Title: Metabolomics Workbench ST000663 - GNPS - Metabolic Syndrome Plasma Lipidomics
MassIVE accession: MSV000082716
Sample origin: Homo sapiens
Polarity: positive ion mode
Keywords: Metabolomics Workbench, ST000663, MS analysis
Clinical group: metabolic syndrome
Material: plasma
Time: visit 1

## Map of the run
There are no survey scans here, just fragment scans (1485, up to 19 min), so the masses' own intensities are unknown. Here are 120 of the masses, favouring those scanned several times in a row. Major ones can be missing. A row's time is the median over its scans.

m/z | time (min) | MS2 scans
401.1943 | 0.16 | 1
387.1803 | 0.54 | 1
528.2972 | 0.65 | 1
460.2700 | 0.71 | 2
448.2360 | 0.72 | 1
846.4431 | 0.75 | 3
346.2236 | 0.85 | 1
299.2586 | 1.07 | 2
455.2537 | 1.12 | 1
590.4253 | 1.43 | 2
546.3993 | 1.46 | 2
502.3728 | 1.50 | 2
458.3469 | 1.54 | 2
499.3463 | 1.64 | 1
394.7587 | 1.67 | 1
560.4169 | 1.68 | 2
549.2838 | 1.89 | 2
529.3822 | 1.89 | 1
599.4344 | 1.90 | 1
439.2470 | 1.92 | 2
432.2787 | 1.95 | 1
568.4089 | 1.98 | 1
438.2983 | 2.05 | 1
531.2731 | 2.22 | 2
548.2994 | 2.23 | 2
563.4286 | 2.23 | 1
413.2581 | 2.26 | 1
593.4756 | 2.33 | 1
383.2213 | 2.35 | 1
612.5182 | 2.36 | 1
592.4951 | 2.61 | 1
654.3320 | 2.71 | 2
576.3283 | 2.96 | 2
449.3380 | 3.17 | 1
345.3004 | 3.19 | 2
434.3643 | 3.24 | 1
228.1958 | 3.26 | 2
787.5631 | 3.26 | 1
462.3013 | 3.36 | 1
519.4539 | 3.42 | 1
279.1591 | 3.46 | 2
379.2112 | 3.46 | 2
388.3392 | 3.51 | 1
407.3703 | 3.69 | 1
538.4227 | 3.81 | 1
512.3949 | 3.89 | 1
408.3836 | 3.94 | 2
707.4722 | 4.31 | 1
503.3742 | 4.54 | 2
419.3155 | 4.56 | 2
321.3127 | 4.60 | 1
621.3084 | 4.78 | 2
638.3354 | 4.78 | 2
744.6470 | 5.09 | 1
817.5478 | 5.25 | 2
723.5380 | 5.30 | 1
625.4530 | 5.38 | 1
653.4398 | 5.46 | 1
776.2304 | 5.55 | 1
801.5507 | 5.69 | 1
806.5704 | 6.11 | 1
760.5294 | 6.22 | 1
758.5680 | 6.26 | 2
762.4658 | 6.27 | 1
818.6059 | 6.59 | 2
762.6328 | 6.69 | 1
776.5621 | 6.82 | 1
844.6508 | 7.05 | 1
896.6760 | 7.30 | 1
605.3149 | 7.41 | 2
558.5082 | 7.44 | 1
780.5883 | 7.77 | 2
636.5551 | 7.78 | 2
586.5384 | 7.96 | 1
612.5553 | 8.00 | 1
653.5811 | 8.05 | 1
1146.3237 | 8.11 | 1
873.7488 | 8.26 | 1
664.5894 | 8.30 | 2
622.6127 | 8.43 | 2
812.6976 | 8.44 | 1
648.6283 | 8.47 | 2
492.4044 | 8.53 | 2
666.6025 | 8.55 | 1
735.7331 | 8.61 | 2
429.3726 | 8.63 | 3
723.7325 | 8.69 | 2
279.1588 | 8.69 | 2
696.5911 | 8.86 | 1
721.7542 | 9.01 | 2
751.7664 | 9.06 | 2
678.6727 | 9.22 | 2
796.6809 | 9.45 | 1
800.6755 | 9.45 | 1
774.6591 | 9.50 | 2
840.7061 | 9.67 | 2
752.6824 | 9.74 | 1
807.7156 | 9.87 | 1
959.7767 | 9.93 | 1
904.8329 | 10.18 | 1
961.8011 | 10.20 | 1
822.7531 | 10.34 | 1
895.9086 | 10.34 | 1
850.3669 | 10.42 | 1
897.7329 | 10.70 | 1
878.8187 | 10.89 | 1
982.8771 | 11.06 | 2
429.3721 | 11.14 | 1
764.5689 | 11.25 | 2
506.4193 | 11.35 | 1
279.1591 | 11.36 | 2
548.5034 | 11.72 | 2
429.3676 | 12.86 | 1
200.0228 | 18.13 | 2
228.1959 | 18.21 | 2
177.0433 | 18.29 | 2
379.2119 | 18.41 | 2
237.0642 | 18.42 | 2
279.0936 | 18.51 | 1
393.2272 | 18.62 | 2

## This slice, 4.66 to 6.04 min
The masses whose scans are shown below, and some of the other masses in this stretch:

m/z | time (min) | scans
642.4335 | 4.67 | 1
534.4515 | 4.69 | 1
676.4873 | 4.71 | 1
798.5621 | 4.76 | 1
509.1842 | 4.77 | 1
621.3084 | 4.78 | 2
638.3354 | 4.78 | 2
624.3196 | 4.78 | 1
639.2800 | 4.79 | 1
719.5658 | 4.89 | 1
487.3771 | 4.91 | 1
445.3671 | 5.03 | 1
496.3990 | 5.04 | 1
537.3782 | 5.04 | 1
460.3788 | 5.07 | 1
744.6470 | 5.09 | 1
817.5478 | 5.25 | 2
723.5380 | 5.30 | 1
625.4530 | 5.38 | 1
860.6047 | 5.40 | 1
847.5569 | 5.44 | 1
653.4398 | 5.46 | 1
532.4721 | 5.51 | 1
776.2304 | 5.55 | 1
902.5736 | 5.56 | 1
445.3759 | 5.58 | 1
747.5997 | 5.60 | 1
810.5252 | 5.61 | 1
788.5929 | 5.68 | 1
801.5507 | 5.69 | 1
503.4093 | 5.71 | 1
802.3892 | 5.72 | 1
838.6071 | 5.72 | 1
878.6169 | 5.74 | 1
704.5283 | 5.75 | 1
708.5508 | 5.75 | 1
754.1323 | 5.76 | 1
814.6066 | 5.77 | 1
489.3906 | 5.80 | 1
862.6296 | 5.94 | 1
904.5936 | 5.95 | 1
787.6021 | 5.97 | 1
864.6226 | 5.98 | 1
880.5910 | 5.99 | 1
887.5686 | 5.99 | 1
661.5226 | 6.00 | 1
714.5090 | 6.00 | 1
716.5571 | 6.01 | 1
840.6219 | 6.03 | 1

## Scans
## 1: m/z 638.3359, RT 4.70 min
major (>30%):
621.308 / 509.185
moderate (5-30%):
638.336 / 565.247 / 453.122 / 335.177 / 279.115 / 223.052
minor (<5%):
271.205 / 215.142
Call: Tentative composition C33H54NO7P2+. Confidence 0.59.
Peak assignments: 638.336: precursor | 621.308: C33H51O7P2+ loss of NH3 | 565.247: C29H43O7P2+ loss of C4H11N | 509.185: C25H35O7P2+ | 453.122: C21H27O7P2+ | 335.177: C19H28O3P+ | 279.115: C15H20O3P+ | 271.205: C19H27O+ | 223.052: C11H12O3P+
Possible structures for C33H50O7P2 [M+NH4]+ (probability): CC(C)(C)c1ccc(OP2OCC3(CO2)COP(=O)(Oc2ccc(C(C)(C)C)cc2C(C)(C)C)OC3)c(C(C)(C)C)c1 0.39 | other 0.61

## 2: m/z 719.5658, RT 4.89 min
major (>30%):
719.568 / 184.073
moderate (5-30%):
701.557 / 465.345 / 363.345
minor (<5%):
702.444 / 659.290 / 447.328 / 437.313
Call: C39H80N2O7P+; most likely C39H79N2O7P as [M+H]+. No structure assigned. Confidence 0.91.
Peak assignments: 719.568: precursor | 701.557: C39H78N2O6P+ loss of H2O | 465.345: C23H50N2O5P+ | 184.073: C5H15NO4P+

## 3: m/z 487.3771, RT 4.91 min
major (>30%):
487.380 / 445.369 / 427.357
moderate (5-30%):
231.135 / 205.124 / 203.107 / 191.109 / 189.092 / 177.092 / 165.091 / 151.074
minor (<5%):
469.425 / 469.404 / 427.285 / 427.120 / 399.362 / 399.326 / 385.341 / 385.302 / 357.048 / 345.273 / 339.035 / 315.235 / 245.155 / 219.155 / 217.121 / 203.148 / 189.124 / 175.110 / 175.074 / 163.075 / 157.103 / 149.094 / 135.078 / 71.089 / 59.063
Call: Composition C31H51O4+; not identified further. Confidence 1.00.
Peak assignments: 487.380: precursor | 445.369: C29H49O3+ loss of C2H2O | 427.357: C29H47O2+ loss of C2H4O2 | 399.362: C28H47O+ loss of C3H4O3 | 217.121: C14H17O2+ | 203.107: C13H15O2+ | 189.092: C12H13O2+ | 177.092: C11H13O2+ | 165.091: C10H13O2+ | 163.075: C10H11O2+

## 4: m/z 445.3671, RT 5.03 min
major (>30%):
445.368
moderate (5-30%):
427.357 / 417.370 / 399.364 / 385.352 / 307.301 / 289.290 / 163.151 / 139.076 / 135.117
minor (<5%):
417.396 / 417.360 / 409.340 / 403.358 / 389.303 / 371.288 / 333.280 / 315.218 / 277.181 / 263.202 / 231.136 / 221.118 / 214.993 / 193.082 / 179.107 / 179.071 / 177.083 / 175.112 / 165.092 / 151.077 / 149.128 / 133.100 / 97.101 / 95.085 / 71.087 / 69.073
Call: Composition C29H49O3+; not identified further. Confidence 0.96.
Peak assignments: 445.368: precursor | 427.357: C29H47O2+ loss of H2O | 403.358: C27H47O2+ loss of C2H2O | 399.364: C28H47O+ loss of CH2O2 | 389.303: C25H41O3+ loss of C4H8 | 333.280: C22H37O2+ | 307.301: C21H39O+ | 289.290: C21H37+ | 277.181: C17H25O3+ | 263.202: C17H27O2+ | 221.118: C13H17O3+ | 179.107: C11H15O2+ | 179.071: C10H11O3+ | 175.112: C12H15O+ | 165.092: C10H13O2+ | 139.076: C8H11O2+ | 135.117: C10H15+ | 97.101: C7H13+ | 95.085: C7H11+

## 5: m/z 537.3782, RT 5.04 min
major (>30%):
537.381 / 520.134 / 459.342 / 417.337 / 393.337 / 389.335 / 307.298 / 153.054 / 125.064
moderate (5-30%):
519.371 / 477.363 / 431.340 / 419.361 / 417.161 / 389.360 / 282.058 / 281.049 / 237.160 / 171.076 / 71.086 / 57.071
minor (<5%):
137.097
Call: Low-mass fragments fit 171.076 C7H11N2O3+, 137.097 C9H13O+, 71.086 C5H11+. No formula scored well. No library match.

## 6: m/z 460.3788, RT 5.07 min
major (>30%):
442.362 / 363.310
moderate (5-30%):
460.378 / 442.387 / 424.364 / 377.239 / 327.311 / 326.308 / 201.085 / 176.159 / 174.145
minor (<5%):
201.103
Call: Tentative composition C29H50NO3+.

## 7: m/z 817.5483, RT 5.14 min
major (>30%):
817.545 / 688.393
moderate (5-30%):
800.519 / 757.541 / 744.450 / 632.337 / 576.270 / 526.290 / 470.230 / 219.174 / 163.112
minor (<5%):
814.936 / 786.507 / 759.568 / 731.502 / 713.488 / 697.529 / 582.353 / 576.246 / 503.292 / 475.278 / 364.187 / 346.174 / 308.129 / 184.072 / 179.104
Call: Tentative composition C48H73N4O7+. A better scan would help confirm this. Confidence 0.66.
Peak assignments: 817.545: precursor | 800.519: C48H70N3O7+ loss of NH3 | 786.507: C47H68N3O7+ loss of CH5N | 757.541: C47H71N3O5+• | 731.502: C45H67N2O6+ loss of C3H6N2O | 688.393: C40H54N3O7+ | 632.337: C36H46N3O7+ | 576.270: C32H38N3O7+ | 526.290: C29H40N3O6+ | 503.292: C31H39N2O4+ | 364.187: C18H26N3O5+ | 219.174: C15H23O+ | 179.104: C6H15N2O4+ | 163.112: C11H15O+

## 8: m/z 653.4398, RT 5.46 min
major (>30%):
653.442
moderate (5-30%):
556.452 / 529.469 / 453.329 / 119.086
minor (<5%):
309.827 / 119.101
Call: Tentative composition C40H61O7+. This ion alone may not settle the call. Confidence 0.76.
Peak assignments: 653.442: precursor | 119.086: C9H11+

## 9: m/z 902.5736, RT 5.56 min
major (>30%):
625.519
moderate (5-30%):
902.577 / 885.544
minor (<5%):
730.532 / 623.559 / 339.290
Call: Fragments are those of a phosphatidylinositol. Mass fits PI 38:5, C47H81O13P, as [M+NH4]+.
Peak assignments: 902.577: precursor | 885.544: C47H82O13P+ loss of NH3

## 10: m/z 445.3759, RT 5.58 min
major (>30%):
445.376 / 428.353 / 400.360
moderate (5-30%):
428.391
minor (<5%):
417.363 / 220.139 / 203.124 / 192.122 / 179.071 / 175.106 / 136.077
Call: Candidate ion formulas, none certain: C28H49N2O2+ 0.87. Top candidate: [M+H]+ of C28H48N2O2. Under C28H49N2O2+: fragments: 428.353 C28H46NO2+, 400.360 C27H46NO+. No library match.

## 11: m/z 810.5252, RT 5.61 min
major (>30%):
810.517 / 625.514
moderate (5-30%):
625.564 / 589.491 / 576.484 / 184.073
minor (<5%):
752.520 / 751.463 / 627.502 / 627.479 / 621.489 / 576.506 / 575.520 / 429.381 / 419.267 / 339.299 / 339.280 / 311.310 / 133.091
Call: PS 38:5, C44H76NO10P, [M+H]+; phosphatidylserine by its class-specific fragments.
Peak assignments: 576.484: C32H66NO7+

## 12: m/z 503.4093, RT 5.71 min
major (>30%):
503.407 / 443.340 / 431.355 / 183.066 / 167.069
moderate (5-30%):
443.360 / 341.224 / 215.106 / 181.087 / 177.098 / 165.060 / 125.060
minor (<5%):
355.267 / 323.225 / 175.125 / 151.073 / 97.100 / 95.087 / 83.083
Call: Low-mass fragments fit 125.060 C7H9O2+, 95.087 C7H11+. No formula scored well. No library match.

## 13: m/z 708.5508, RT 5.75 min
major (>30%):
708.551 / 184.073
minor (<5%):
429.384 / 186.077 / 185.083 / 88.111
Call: Candidate ion formulas, none certain: C38H79NO8P+ 0.10. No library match.

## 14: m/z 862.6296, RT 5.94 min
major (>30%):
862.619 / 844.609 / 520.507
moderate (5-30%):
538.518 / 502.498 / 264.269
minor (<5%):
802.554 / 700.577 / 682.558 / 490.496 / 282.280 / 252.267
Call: Hex2Cer 18:1;O2/16:0, C46H87NO13, [M+H]+ (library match). Double-bond positions are not determined.
Peak assignments: 862.619: precursor | 538.518: C34H68NO3+ | 520.507: C34H66NO2+ | 502.498: C34H64NO+ | 282.280: C18H36NO+ | 264.269: C18H34N+

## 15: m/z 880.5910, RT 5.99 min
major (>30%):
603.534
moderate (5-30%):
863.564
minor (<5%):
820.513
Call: C45H87NO13P+; most likely C45H83O13P as [M+NH4]+. No structure assigned. Confidence 1.00. Class: Glycerophospholipids.
Peak assignments: 863.564: C45H84O13P+ loss of NH3 | 603.534: C39H71O4+

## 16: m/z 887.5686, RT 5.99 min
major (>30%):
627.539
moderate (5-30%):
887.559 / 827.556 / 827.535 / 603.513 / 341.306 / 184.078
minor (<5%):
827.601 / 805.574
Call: C47H84O13P+; most likely C47H83O13P as [M+H]+. No structure assigned. Confidence 0.95.
Peak assignments: 887.559: precursor | 627.539: C41H71O4+ | 603.513: C35H72O5P+ | 341.306: C21H41O3+

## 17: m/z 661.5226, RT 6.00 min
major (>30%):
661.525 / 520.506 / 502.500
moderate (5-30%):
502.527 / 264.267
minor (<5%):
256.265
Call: Likely the lipid PE-Cer 34:1;O2 (C36H73N2O6P, [M+H]+). Confidence 0.73.
Peak assignments: 661.525: precursor | 520.506: C34H66NO2+ | 502.500: C34H64NO+ | 264.267: C18H34N+

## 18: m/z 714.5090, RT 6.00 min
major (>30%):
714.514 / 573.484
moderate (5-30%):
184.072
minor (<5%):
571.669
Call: Tentative composition C39H73NO8P+. Confidence 0.80.
Peak assignments: 714.514: precursor | 573.484: C37H65O4+

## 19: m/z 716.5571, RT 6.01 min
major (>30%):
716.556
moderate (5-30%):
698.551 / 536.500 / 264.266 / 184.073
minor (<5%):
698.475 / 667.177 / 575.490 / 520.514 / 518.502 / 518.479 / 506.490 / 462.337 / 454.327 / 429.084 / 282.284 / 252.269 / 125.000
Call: Level 3: PC O-32:2 | C40H78NO7P | [M+H]+.
Peak assignments: 716.556: precursor | 698.551: C40H77NO6P+ loss of H2O | 184.073: C5H15NO4P+

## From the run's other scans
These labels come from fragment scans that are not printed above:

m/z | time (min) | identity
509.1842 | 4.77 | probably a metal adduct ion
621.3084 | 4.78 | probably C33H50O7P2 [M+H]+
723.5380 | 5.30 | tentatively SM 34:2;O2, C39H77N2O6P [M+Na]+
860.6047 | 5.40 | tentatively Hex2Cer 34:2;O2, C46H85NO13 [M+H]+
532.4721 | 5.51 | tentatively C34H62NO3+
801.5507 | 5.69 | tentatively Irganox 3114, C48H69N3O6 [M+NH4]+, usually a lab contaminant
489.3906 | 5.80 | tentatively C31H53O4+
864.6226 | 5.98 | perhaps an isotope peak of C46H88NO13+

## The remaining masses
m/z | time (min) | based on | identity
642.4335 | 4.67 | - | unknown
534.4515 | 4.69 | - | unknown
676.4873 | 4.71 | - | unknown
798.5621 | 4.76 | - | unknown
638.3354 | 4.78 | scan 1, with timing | probably [M+NH4]+ of the molecule that gives 621.3084 (C33H50O7P2)
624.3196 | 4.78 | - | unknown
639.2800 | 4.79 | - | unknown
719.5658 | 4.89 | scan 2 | probably C39H79N2O7P [M+H]+
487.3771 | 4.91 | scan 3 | C31H51O4+
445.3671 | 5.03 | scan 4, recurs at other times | C29H49O3+ (perhaps background, or a peak's tail)
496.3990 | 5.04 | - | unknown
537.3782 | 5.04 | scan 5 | unknown
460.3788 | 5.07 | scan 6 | tentatively C29H50NO3+
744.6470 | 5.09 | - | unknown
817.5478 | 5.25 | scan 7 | tentatively C48H73N4O7+
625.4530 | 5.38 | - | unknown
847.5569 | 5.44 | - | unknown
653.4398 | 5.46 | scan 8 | tentatively C40H61O7+
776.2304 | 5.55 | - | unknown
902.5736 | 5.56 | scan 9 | PI 38:5, C47H81O13P [M+NH4]+
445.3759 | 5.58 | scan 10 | unknown
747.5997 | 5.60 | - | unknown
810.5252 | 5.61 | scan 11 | PS 38:5, C44H76NO10P [M+H]+
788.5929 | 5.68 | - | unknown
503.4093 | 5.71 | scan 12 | unknown
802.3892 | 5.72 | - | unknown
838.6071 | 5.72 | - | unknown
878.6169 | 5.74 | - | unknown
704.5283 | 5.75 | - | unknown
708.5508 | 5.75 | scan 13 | unknown
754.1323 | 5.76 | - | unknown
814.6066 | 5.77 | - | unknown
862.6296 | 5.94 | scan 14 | putatively Hex2Cer 18:1;O2/16:0, C46H87NO13 [M+H]+
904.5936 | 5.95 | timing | probably [M+NH4]+ of the molecule that gives 887.5686 (C47H83O13P)
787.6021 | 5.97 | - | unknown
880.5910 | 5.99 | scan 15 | probably C45H83O13P [M+NH4]+
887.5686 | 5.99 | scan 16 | probably C47H83O13P [M+H]+
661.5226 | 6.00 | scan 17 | likely PE-Cer 34:1;O2, C36H73N2O6P [M+H]+
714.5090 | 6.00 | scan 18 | tentatively C39H73NO8P+
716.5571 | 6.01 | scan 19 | PC O-32:2, C40H78NO7P [M+H]+
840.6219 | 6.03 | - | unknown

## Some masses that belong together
- At 4.78 min, 2 masses probably come from one molecule, C33H50O7P2: 621.3084 [M+H]+ and 638.3354 [M+NH4]+.
- At 5.99 min, 2 masses probably come from one molecule, C47H83O13P: 887.5686 [M+H]+ and 904.5936 [M+NH4]+.